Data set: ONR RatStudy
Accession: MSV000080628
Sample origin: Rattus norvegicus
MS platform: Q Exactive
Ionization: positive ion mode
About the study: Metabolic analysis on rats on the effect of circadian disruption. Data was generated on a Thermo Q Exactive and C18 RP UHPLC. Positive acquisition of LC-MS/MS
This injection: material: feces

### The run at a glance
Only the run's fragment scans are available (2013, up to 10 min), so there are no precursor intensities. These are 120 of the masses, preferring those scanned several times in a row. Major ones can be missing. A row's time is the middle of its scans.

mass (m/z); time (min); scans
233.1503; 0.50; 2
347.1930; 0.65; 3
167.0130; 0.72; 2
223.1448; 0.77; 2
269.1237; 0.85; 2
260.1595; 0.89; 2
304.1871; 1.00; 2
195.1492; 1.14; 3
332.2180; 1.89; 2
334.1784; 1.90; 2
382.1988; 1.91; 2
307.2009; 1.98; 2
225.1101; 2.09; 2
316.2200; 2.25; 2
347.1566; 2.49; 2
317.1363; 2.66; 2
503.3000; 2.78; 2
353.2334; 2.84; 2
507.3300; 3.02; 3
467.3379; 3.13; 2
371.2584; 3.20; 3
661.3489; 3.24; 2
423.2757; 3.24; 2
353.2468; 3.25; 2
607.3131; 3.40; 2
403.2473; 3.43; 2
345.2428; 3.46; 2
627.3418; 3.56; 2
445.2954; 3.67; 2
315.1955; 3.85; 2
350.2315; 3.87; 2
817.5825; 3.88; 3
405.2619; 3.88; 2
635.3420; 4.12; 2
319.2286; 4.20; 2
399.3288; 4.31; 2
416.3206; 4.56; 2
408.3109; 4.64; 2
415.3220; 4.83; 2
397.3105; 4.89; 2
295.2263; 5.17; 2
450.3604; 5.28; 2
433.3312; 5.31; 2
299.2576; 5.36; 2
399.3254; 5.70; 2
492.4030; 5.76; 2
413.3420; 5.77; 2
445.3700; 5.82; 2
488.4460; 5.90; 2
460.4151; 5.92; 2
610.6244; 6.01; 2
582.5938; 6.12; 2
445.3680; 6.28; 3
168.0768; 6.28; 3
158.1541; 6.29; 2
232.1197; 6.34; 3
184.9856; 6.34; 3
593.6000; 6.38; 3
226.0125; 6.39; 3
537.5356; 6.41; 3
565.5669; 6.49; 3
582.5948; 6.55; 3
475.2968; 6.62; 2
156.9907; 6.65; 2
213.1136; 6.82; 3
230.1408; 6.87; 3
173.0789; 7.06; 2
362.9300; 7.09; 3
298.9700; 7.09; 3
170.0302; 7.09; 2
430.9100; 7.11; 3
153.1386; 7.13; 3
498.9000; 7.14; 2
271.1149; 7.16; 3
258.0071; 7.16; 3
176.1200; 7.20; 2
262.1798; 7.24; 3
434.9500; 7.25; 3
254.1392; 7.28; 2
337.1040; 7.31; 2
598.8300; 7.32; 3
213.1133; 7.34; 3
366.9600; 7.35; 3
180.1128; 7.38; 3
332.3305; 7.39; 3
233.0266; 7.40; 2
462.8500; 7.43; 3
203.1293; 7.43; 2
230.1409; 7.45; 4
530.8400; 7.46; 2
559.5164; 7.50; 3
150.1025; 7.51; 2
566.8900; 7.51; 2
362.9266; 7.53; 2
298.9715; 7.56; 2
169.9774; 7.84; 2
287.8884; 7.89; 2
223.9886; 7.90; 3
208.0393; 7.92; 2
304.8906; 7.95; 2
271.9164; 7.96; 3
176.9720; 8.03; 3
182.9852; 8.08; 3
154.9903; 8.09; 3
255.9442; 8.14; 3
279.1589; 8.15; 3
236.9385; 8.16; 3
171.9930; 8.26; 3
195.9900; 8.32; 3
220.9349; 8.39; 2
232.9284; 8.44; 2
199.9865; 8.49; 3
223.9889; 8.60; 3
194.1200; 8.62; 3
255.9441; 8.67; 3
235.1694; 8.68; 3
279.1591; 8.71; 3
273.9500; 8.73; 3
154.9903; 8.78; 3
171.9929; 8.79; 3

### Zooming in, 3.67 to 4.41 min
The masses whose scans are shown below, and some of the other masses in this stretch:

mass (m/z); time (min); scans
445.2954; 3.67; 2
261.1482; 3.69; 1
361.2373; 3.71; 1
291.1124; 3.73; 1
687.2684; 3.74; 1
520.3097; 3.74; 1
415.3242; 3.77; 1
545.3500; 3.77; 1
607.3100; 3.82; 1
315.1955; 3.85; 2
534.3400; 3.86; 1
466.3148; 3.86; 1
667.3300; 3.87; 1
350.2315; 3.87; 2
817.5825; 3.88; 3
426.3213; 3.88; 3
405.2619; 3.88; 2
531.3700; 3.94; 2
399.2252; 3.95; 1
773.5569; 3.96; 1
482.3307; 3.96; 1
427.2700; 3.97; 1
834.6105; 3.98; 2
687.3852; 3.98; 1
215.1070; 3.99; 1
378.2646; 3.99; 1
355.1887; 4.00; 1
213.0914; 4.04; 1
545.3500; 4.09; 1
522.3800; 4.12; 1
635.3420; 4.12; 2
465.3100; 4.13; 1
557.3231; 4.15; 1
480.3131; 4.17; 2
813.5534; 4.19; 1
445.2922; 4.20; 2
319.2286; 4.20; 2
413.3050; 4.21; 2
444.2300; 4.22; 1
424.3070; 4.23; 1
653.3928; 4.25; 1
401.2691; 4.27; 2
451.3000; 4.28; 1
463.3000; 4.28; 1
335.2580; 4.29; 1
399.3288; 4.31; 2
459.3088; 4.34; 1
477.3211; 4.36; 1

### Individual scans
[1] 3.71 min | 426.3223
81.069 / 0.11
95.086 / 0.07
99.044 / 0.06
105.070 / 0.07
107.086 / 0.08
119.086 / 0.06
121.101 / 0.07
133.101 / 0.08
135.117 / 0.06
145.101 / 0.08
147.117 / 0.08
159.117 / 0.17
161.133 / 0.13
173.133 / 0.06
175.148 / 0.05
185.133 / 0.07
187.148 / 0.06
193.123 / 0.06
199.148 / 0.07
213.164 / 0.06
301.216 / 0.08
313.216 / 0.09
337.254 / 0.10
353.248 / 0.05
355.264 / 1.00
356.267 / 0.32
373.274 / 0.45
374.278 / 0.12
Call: [M+NH4]+ of C24H40O5, probably Muricholic acid, CC(CCC(=O)O)C1CCC2C3C(O)C(O)C4CC(O)CCC4(C)C3CCC12C. Estimated probability 0.72. Likely class: Steroids and steroid derivatives.
Peak formulas, by exact mass:
  81.069 = C6H9+
  95.086 = C7H11+
  99.044 = C5H7O2+
  105.070 = C8H9+
  107.086 = C8H11+
  119.086 = C9H11+
  121.101 = C9H13+
  133.101 = C10H13+
  135.117 = C10H15+
  145.101 = C11H13+
  147.117 = C11H15+
  159.117 = C12H15+
  161.133 = C12H17+
  173.133 = C13H17+
  175.148 = C13H19+
  185.133 = C14H17+
  187.148 = C14H19+
  193.123 = C12H17O2+
  199.148 = C15H19+
  213.164 = C16H21+
  313.216 = C21H29O2+
  337.254 = C24H33O+
  355.264 = C24H35O2+
  373.274 = C24H37O3+ (loss of 2 H2O + NH3)
Possible structures for C24H40O5 [M+NH4]+ (probability):
  Muricholic acid, CC(CCC(=O)O)C1CCC2C3C(O)C(O)C4CC(O)CCC4(C)C3CCC12C (72%)
  CC(CCC(=O)O)C1CCC2C3C(O)CC4CC(O)CCC4(C)C3C(O)CC12C (5%)
  other (23%)

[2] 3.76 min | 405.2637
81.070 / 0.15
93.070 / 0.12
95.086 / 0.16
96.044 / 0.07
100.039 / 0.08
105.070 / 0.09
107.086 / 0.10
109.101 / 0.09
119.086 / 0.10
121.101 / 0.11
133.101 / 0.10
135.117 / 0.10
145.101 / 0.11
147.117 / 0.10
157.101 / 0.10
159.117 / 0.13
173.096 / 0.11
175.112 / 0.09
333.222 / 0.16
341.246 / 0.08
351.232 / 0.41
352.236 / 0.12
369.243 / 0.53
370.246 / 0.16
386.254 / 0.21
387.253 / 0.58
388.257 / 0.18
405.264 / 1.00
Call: C24H37O5+; most likely C24H36O5 as [M+H]+. No structure assigned. Estimated probability 0.81. Likely class: Steroids and steroid derivatives.
Peak formulas, by exact mass:
  81.070 = C6H9+
  93.070 = C7H9+
  95.086 = C7H11+
  105.070 = C8H9+
  107.086 = C8H11+
  109.101 = C8H13+
  119.086 = C9H11+
  121.101 = C9H13+
  133.101 = C10H13+
  135.117 = C10H15+
  145.101 = C11H13+
  147.117 = C11H15+
  157.101 = C12H13+
  159.117 = C12H15+
  173.096 = C12H13O+
  175.112 = C12H15O+
  333.222 = C24H29O+
  341.246 = C23H33O2+ (loss of CH2O2 + H2O)
  351.232 = C24H31O2+ (loss of 3 H2O)
  369.243 = C24H33O3+ (loss of 2 H2O)
  387.253 = C24H35O4+ (loss of H2O)
  405.264 = C24H37O5+ (precursor)
Possible structures for C24H36O5 [M+H]+ (probability):
  12alpha-hydroxy-3,7-diketocholanic acid, CC(CCC(=O)O)C1CCC2C3C(=O)CC4CC(=O)CCC4(C)C3CC(O)C12C (15%)
  3alpha,12alpha-Dihydroxy-6-oxo-5beta-chol-7-en-24-oic Acid, CC(CCC(=O)O)C1CCC2C3=CC(=O)C4CC(O)CCC4(C)C3CC(O)C21C (9%)
  6,7-diketolithocholic acid, CC(CCC(=O)O)C1CCC2C3C(=O)C(=O)C4CC(O)CCC4(C)C3CCC12C (4%)
  3alpha-Hydroxy-1,7-dioxo-5beta-cholan-24-oic Acid, CC(CCC(=O)O)C1CCC2C3C(=O)CC4CC(O)CC(=O)C4(C)C3CCC12C (4%)
  2beta,3beta-Dihydroxy-6-oxo-5alpha-chol-7-en-24-oic acid, CC(CCC(=O)O)C1CCC2C3=CC(=O)C4CC(O)C(O)CC4(C)C3CCC21C (3%)
  other (65%)

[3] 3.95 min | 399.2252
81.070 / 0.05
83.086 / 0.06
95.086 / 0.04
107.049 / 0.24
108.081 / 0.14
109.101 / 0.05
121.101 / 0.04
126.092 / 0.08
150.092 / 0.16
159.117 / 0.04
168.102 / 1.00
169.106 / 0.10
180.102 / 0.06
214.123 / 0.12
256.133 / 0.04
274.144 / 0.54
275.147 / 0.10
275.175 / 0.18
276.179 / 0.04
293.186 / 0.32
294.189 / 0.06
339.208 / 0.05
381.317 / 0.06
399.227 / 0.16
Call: C23H31N2O4+; most likely C23H30N2O4 as [M+H]+. No structure assigned. Estimated probability 0.83.
Peak formulas, by exact mass:
  81.070 = C6H9+
  83.086 = C6H11+
  107.049 = C7H7O+
  108.081 = C7H10N+
  109.101 = C8H13+
  126.092 = C7H12NO+
  150.092 = C9H12NO+
  168.102 = C9H14NO2+
  180.102 = C10H14NO2+
  214.123 = C14H16NO+
  256.133 = C16H18NO2+
  274.144 = C16H20NO3+
  275.175 = C16H23N2O2+
  293.186 = C16H25N2O3+
  339.208 = C21H27N2O2+ (loss of C2H4O2)
  399.227 = C23H31N2O4+ (precursor)

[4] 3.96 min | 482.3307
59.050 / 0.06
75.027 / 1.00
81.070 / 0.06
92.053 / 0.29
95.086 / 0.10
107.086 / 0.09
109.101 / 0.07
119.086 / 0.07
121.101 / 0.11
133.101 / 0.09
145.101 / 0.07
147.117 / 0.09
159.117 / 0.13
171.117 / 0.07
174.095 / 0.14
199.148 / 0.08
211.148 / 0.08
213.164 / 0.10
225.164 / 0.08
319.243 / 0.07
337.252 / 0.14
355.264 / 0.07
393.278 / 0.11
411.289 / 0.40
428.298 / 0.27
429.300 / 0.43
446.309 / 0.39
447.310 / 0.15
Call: Best ion formula, uncertain: C27H48NO4S+. Estimated probability 0.67.
Peak formulas, by exact mass:
  59.050 = C3H7O+
  75.027 = C3H7S+
  81.070 = C6H9+
  92.053 = C3H10NS+
  95.086 = C7H11+
  107.086 = C8H11+
  109.101 = C8H13+
  119.086 = C9H11+
  121.101 = C9H13+
  133.101 = C10H13+
  145.101 = C11H13+
  147.117 = C11H15+
  159.117 = C12H15+
  171.117 = C13H15+
  174.095 = C8H16NOS+
  199.148 = C15H19+
  211.148 = C16H19+
  213.164 = C16H21+
  225.164 = C17H21+
  319.243 = C24H31+
  337.252 = C24H33O+
  355.264 = C24H35O2+
  428.298 = C27H42NOS+ (loss of 3 H2O)
  446.309 = C27H44NO2S+ (loss of 2 H2O)
Possible structures for C27H47NO4S [M+H]+ (probability):
  CSCCNC(=O)CCC(C)C1CCC2C3C(O)C(O)C4CC(O)CCC4(C)C3CCC12C (23%)
  CSCCNC(=O)CCC(C)C1CCC2C3C(O)CC4CC(O)CCC4(C)C3CC(O)C12C (23%)
  other (54%)

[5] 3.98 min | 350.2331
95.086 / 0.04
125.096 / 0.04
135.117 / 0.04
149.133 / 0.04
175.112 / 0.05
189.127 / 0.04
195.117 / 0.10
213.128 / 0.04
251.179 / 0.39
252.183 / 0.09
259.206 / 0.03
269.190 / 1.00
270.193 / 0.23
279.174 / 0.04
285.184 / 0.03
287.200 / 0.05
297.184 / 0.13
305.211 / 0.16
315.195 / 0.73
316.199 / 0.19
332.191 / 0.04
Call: Tentatively CC(C)(O)c1ccc2c(c1)C(O)CC1C(C)(C(=O)O)CCCC21C or a related isomer (C20H28O4, [M+NH4]+). Estimated probability 0.65.
Peak formulas, by exact mass:
  95.086 = C7H11+
  125.096 = C8H13O+
  135.117 = C10H15+
  149.133 = C11H17+
  175.112 = C12H15O+
  251.179 = C19H23+
  269.190 = C19H25O+
  287.200 = C19H27O2+ (loss of CH5NO2)
  297.184 = C20H25O2+ (loss of 2 H2O + NH3)
  305.211 = C19H29O3+ (loss of CH3NO)
  315.195 = C20H27O3+ (loss of H2O + NH3)
Possible structures for C20H28O4 [M+NH4]+ (probability):
  CC(C)(O)c1ccc2c(c1)C(O)CC1C(C)(C(=O)O)CCCC21C (28%)
  CC(CO)c1ccc2c(c1)C(O)CC1C(C)(C(=O)O)CCCC21C (12%)
  1beta,7beta-Dihydroxydehydroabietic acid, CC(C)c1ccc2c(c1)C(O)CC1C(C)(C(=O)O)CCC(O)C21C (5%)
  CC(C)(O)c1ccc2c(c1)CCC1C(C)(C(=O)O)CCC(O)C21C (3%)
  CC(O)(CO)c1ccc2c(c1)CCC1C(C)(C(=O)O)CCCC21C (3%)
  other (49%)

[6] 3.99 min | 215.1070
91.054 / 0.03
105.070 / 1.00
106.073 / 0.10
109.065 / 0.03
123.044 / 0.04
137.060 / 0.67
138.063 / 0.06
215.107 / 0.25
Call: Ion formula C14H15O2+; adduct and structure open. Estimated probability 1.00. Likely class: Stilbenes.
Peak formulas, by exact mass:
  105.070 = C8H9+
  123.044 = C7H7O2+ (loss of C7H8)
  137.060 = C8H9O2+ (loss of C6H6)
  215.107 = C14H15O2+ (precursor)

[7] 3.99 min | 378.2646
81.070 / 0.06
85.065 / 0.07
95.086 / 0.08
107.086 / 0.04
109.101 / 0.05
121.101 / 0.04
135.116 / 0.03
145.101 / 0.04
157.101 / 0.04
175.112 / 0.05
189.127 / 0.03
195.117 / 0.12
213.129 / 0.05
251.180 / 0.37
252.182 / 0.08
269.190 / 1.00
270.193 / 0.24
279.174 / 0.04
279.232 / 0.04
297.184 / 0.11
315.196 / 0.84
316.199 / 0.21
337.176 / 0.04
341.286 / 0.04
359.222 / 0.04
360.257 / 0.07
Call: Ion formula C22H36NO4+; adduct and structure open. Estimated probability 0.99. Likely class: Prenol lipids.
Peak formulas, by exact mass:
  81.070 = C6H9+
  85.065 = C5H9O+
  95.086 = C7H11+
  109.101 = C8H13+
  157.101 = C12H13+
  175.112 = C12H15O+
  195.117 = C15H15+
  251.180 = C19H23+
  269.190 = C19H25O+
  297.184 = C20H25O2+
  315.196 = C20H27O3+

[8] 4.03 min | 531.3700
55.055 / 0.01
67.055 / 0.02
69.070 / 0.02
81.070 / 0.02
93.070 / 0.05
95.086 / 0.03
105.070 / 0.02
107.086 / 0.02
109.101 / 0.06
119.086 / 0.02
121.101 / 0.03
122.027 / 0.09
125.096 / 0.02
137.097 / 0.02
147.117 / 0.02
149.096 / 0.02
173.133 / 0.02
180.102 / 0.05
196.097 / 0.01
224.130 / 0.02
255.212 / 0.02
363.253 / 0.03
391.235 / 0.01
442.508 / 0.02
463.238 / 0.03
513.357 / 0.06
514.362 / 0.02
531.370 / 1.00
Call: Best ion formula, uncertain: C32H51O6+. This scan alone may not settle the call. Estimated probability 0.68.
Peak formulas, by exact mass:
  55.055 = C4H7+
  67.055 = C5H7+
  69.070 = C5H9+
  81.070 = C6H9+
  93.070 = C7H9+
  95.086 = C7H11+
  105.070 = C8H9+
  107.086 = C8H11+
  109.101 = C8H13+
  119.086 = C9H11+
  121.101 = C9H13+
  125.096 = C8H13O+
  137.097 = C9H13O+
  147.117 = C11H15+
  149.096 = C10H13O+
  173.133 = C13H17+
  255.212 = C19H27+
  363.253 = C22H35O4+
  513.357 = C32H49O5+ (loss of H2O)
  531.370 = C32H51O6+ (precursor)

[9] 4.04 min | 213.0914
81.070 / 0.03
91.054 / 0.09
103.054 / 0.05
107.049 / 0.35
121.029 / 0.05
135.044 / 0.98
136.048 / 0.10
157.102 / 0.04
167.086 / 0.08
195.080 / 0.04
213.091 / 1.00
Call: Tentatively Pinosylvin, Oc1cc(O)cc(C=Cc2ccccc2)c1 (C14H12O2, [M+H]+). Estimated probability 0.61.
Peak formulas, by exact mass:
  91.054 = C7H7+
  103.054 = C8H7+
  107.049 = C7H7O+
  121.029 = C7H5O2+ (loss of C7H8)
  135.044 = C8H7O2+ (loss of C6H6)
  167.086 = C13H11+ (loss of CH2O2)
  195.080 = C14H11O+ (loss of H2O)
  213.091 = C14H13O2+ (precursor)
Possible structures for C14H12O2 [M+H]+ (probability):
  Pinosylvin, Oc1cc(O)cc(C=Cc2ccccc2)c1 (61%)
  2-phenyl-2,3-dihydro-1-benzofuran-4-ol, Oc1cccc2c1CC(c1ccccc1)O2 (4%)
  other (35%)

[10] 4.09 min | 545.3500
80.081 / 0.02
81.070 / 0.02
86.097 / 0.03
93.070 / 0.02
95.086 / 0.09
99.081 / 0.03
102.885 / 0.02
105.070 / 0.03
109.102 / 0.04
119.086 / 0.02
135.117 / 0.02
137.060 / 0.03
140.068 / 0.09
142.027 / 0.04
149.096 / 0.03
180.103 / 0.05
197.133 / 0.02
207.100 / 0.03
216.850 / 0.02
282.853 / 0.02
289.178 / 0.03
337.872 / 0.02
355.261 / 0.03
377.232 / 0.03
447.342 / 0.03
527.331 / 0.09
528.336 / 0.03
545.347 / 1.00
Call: Fragments with one fitting formula: 135.117 C10H15+, 119.086 C9H11+, 109.102 C8H13+, 105.070 C8H9+, 99.081 C6H11O+, 95.086 C7H11+, 93.070 C7H9+, 86.097 C5H12N+, 81.070 C6H9+.

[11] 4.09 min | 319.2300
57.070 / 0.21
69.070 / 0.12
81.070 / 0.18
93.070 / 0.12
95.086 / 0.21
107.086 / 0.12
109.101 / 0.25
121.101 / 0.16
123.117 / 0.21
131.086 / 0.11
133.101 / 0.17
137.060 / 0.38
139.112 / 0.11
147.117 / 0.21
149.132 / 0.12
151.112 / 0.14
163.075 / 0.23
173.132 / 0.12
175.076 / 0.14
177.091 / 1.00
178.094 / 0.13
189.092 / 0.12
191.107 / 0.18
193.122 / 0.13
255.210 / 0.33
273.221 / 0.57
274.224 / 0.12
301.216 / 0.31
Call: Fragments with one fitting formula: 109.101 C8H13+, 107.086 C8H11+, 95.086 C7H11+, 93.070 C7H9+, 81.070 C6H9+, 69.070 C5H9+, 57.070 C4H9+.

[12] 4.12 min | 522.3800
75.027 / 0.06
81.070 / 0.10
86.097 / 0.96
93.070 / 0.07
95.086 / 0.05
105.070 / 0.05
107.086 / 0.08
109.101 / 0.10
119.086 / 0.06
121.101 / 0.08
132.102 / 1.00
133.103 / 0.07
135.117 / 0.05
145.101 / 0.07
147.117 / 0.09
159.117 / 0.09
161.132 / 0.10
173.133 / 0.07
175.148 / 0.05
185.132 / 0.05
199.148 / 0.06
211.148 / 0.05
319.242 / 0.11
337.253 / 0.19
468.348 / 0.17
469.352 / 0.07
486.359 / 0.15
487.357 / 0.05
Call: C30H52NO6+; most likely C30H51NO6 as [M+H]+. No structure assigned. Estimated probability 0.96.
Peak formulas, by exact mass:
  81.070 = C6H9+
  86.097 = C5H12N+
  93.070 = C7H9+
  95.086 = C7H11+
  105.070 = C8H9+
  107.086 = C8H11+
  109.101 = C8H13+
  119.086 = C9H11+
  121.101 = C9H13+
  132.102 = C6H14NO2+
  135.117 = C10H15+
  145.101 = C11H13+
  147.117 = C11H15+
  159.117 = C12H15+
  161.132 = C12H17+
  173.133 = C13H17+
  175.148 = C13H19+
  185.132 = C14H17+
  199.148 = C15H19+
  211.148 = C16H19+
  468.348 = C30H46NO3+ (loss of 3 H2O)
  486.359 = C30H48NO4+ (loss of 2 H2O)
Possible structures for C30H51NO6 [M+H]+ (probability):
  CC(C)CC(NC(=O)CCC(C)C1CCC2C3C(O)C(O)C4CC(O)CCC4(C)C3CCC12C)C(=O)O (in silico) (20%)
  Ile/Leu-gMCA, CCC(C)C(NC(=O)CCC(C)C1CCC2C3C(O)C(O)C4CC(O)CCC4(C)C3CCC12C)C(=O)O (in silico) (3%)
  other (77%)

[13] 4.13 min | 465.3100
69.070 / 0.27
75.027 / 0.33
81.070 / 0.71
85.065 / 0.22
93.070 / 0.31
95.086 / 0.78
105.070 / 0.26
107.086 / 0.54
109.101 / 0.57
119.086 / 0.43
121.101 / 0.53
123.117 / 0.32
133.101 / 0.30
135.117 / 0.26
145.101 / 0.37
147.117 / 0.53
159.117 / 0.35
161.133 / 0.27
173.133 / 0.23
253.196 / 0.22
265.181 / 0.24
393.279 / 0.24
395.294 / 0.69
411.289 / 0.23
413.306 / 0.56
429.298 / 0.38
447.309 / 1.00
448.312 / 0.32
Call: Fragments with one fitting formula: 173.133 C13H17+, 161.133 C12H17+, 159.117 C12H15+, 147.117 C11H15+, 145.101 C11H13+, 135.117 C10H15+, 133.101 C10H13+, 123.117 C9H15+, 121.101 C9H13+, 119.086 C9H11+, 109.101 C8H13+, 107.086 C8H11+, 105.070 C8H9+, 95.086 C7H11+, 93.070 C7H9+, 81.070 C6H9+, 69.070 C5H9+.

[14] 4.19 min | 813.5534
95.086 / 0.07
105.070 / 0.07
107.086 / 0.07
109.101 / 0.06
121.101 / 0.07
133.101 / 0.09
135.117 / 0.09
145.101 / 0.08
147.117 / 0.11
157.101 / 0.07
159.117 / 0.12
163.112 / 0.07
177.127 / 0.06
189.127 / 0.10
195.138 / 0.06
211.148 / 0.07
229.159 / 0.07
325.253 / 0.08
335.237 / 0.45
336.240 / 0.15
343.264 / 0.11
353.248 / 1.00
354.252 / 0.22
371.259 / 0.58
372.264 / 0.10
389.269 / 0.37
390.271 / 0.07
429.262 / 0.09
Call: Ion formula C48H77O10+; adduct and structure open. Estimated probability 0.92. Likely class: Steroids and steroid derivatives.
Peak formulas, by exact mass:
  95.086 = C7H11+
  105.070 = C8H9+
  107.086 = C8H11+
  109.101 = C8H13+
  121.101 = C9H13+
  133.101 = C10H13+
  135.117 = C10H15+
  145.101 = C11H13+
  147.117 = C11H15+
  157.101 = C12H13+
  159.117 = C12H15+
  163.112 = C11H15O+
  177.127 = C12H17O+
  189.127 = C13H17O+
  195.138 = C12H19O2+
  211.148 = C16H19+
  229.159 = C16H21O+
  325.253 = C23H33O+
  335.237 = C24H31O+
  343.264 = C23H35O2+
  353.248 = C24H33O2+
  371.259 = C24H35O3+
  389.269 = C24H37O4+
  429.262 = C26H37O5+

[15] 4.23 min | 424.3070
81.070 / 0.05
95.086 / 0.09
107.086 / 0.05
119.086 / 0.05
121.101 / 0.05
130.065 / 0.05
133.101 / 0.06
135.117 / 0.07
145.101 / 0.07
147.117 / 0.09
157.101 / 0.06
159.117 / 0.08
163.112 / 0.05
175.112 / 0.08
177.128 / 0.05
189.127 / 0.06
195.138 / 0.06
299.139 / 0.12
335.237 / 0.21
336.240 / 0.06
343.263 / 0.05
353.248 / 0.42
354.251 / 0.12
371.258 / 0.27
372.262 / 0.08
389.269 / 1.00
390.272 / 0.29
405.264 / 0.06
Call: Tentatively CC(CCC(=O)O)C1CCC2C3C(=O)C(O)C4CC(O)CCC4(C)C3CCC12C or a related isomer (C24H38O5, [M+NH4]+). Estimated probability 0.67. Likely class: Steroids and steroid derivatives. This scan alone may not settle the call.
Peak formulas, by exact mass:
  81.070 = C6H9+
  95.086 = C7H11+
  107.086 = C8H11+
  119.086 = C9H11+
  121.101 = C9H13+
  133.101 = C10H13+
  135.117 = C10H15+
  145.101 = C11H13+
  147.117 = C11H15+
  157.101 = C12H13+
  159.117 = C12H15+
  163.112 = C11H15O+
  175.112 = C12H15O+
  177.128 = C12H17O+
  189.127 = C13H17O+
  195.138 = C12H19O2+
  335.237 = C24H31O+
  343.263 = C23H35O2+
  353.248 = C24H33O2+
  371.258 = C24H35O3+ (loss of 2 H2O + NH3)
  389.269 = C24H37O4+ (loss of H2O + NH3)
Possible structures for C24H38O5 [M+NH4]+ (probability):
  CC(CCC(=O)O)C1CCC2C3C(=O)C(O)C4CC(O)CCC4(C)C3CCC12C (12%)
  other (88%)

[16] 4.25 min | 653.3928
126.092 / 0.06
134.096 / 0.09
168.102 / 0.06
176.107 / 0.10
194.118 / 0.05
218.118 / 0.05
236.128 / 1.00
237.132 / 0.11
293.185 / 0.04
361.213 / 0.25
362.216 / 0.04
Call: Fragments with one fitting formula: 134.096 C9H12N+, 126.092 C7H12NO+.

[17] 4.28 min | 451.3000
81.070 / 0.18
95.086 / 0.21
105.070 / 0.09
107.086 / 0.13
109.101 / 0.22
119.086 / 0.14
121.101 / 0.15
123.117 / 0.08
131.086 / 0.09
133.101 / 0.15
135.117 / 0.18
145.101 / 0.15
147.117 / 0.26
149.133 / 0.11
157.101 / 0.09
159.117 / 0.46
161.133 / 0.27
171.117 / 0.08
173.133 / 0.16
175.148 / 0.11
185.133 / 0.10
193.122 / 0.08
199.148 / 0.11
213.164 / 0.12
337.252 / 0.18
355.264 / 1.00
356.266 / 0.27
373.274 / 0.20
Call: Fragments with one fitting formula: 173.133 C13H17+, 171.117 C13H15+, 161.133 C12H17+, 159.117 C12H15+, 157.101 C12H13+, 149.133 C11H17+, 147.117 C11H15+, 145.101 C11H13+, 135.117 C10H15+, 133.101 C10H13+, 131.086 C10H11+, 123.117 C9H15+, 121.101 C9H13+, 119.086 C9H11+, 109.101 C8H13+, 107.086 C8H11+, 105.070 C8H9+, 95.086 C7H11+, 81.070 C6H9+.

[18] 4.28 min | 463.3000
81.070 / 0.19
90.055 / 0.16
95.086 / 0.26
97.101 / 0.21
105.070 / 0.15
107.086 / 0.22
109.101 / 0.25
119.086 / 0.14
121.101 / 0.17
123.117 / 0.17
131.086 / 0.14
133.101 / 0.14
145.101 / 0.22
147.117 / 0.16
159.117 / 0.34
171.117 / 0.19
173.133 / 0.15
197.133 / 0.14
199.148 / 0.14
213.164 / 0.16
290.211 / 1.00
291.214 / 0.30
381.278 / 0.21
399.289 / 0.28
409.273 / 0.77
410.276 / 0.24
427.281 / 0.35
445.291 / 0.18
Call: Losses from the precursor: H2O to 445.291, 2 H2O to 427.281. Fragments with one fitting formula: 173.133 C13H17+, 171.117 C13H15+, 159.117 C12H15+, 147.117 C11H15+, 145.101 C11H13+, 133.101 C10H13+, 131.086 C10H11+, 123.117 C9H15+, 121.101 C9H13+, 119.086 C9H11+, 109.101 C8H13+, 107.086 C8H11+, 105.070 C8H9+, 97.101 C7H13+, 95.086 C7H11+, 90.055 C3H8NO2+, 81.070 C6H9+.

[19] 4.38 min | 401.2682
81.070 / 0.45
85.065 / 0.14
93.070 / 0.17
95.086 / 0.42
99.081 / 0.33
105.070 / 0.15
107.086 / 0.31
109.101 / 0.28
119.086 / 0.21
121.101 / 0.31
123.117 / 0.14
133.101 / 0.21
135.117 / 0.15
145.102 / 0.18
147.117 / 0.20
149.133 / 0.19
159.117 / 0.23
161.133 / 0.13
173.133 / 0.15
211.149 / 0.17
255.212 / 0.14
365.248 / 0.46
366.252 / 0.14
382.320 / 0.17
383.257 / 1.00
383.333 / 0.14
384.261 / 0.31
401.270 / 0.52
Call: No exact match. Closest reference: 9-acetyl-17-hydroxy-10,14-dimethyl-20-oxahexacyclo[11.9.0.0<2,10>.0<4,9>.0<14, 19>.0<19,21>]docosane, CC(=O)C12CCCCC1CC1C3CC4OC45CC(O)CCC5(C)C3CCC12C ([M+H]+ 387.2894), shifted by +13.9793 (+O -H2). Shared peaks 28, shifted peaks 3. Ion C25H37O4+, neutral C25H36O4. The formula is firmer than the structure.
Peak formulas, by exact mass:
  81.070 = C6H9+
  93.070 = C7H9+
  95.086 = C7H11+
  105.070 = C8H9+
  107.086 = C8H11+
  109.101 = C8H13+
  119.086 = C9H11+
  121.101 = C9H13+
  133.101 = C10H13+
  135.117 = C10H15+
  145.102 = C11H13+
  147.117 = C11H15+
  149.133 = C11H17+
  159.117 = C12H15+
  161.133 = C12H17+
  173.133 = C13H17+
  211.149 = C16H19+
  365.248 = C25H33O2+ (loss of 2 H2O)
  383.257 = C25H35O3+ (loss of H2O)
  401.270 = C25H37O4+ (precursor)

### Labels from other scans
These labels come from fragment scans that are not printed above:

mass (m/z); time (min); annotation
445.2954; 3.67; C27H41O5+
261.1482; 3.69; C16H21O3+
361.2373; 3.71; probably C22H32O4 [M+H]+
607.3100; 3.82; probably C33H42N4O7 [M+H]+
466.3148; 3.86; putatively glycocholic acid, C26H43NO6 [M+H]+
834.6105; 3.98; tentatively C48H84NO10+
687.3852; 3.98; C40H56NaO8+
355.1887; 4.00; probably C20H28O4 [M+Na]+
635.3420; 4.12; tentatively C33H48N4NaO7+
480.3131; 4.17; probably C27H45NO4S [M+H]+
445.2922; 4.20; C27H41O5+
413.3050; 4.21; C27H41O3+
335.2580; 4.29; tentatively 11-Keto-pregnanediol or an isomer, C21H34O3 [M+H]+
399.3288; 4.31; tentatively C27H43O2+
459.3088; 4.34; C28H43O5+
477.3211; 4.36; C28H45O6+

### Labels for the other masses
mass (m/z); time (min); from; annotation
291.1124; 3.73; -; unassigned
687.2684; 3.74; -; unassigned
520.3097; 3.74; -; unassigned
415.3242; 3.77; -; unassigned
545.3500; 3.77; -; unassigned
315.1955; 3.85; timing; probably [M+H-H2O]+ of the molecule that gives 350.2315 (C20H28O4)
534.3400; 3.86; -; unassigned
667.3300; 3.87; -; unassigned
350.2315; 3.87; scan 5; tentatively CC(C)(O)c1ccc2c(c1)C(O)CC1C(C)(C(=O)O)CCCC21C or an isomer, C20H28O4 [M+NH4]+
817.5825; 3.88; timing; probably [2M+H]+ of the molecule that gives 426.3213 (likely Muricholic acid)
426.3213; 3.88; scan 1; likely Muricholic acid, C24H40O5 [M+NH4]+
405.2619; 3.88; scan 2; probably C24H36O5 [M+H]+
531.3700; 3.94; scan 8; tentatively C32H51O6+
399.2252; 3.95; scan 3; probably C23H30N2O4 [M+H]+
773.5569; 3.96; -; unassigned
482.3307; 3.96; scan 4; tentatively C27H48NO4S+
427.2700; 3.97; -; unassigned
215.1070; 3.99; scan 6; C14H15O2+
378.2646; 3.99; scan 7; C22H36NO4+
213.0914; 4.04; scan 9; tentatively Pinosylvin, C14H12O2 [M+H]+
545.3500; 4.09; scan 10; unassigned
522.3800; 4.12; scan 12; probably C30H51NO6 [M+H]+
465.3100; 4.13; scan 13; unassigned
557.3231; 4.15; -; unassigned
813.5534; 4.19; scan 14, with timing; probably [2M+H]+ of the molecule that gives 424.3070 (C24H38O5)
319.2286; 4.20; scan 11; unassigned
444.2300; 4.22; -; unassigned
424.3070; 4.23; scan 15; tentatively CC(CCC(=O)O)C1CCC2C3C(=O)C(O)C4CC(O)CCC4(C)C3CCC12C or an isomer, C24H38O5 [M+NH4]+
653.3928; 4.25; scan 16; unassigned
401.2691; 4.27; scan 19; probably C25H36O4 [M+H]+
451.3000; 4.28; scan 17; unassigned
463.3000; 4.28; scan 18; unassigned

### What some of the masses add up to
- At 3.87 min, 2 masses probably come from one molecule, tentatively CC(C)(O)c1ccc2c(c1)C(O)CC1C(C)(C(=O)O)CCCC21C or an isomer (C20H28O4): 350.2315 [M+NH4]+ and 315.1955 [M+H-H2O]+.
- At 3.88 min, 2 masses probably come from one molecule, likely Muricholic acid (C24H40O5): 426.3213 [M+NH4]+ and 817.5825 [2M+H]+.
- At 4.23 min, 2 masses probably come from one molecule, tentatively CC(CCC(=O)O)C1CCC2C3C(=O)C(O)C4CC(O)CCC4(C)C3CCC12C or an isomer (C24H38O5): 424.3070 [M+NH4]+ and 813.5534 [2M+H]+.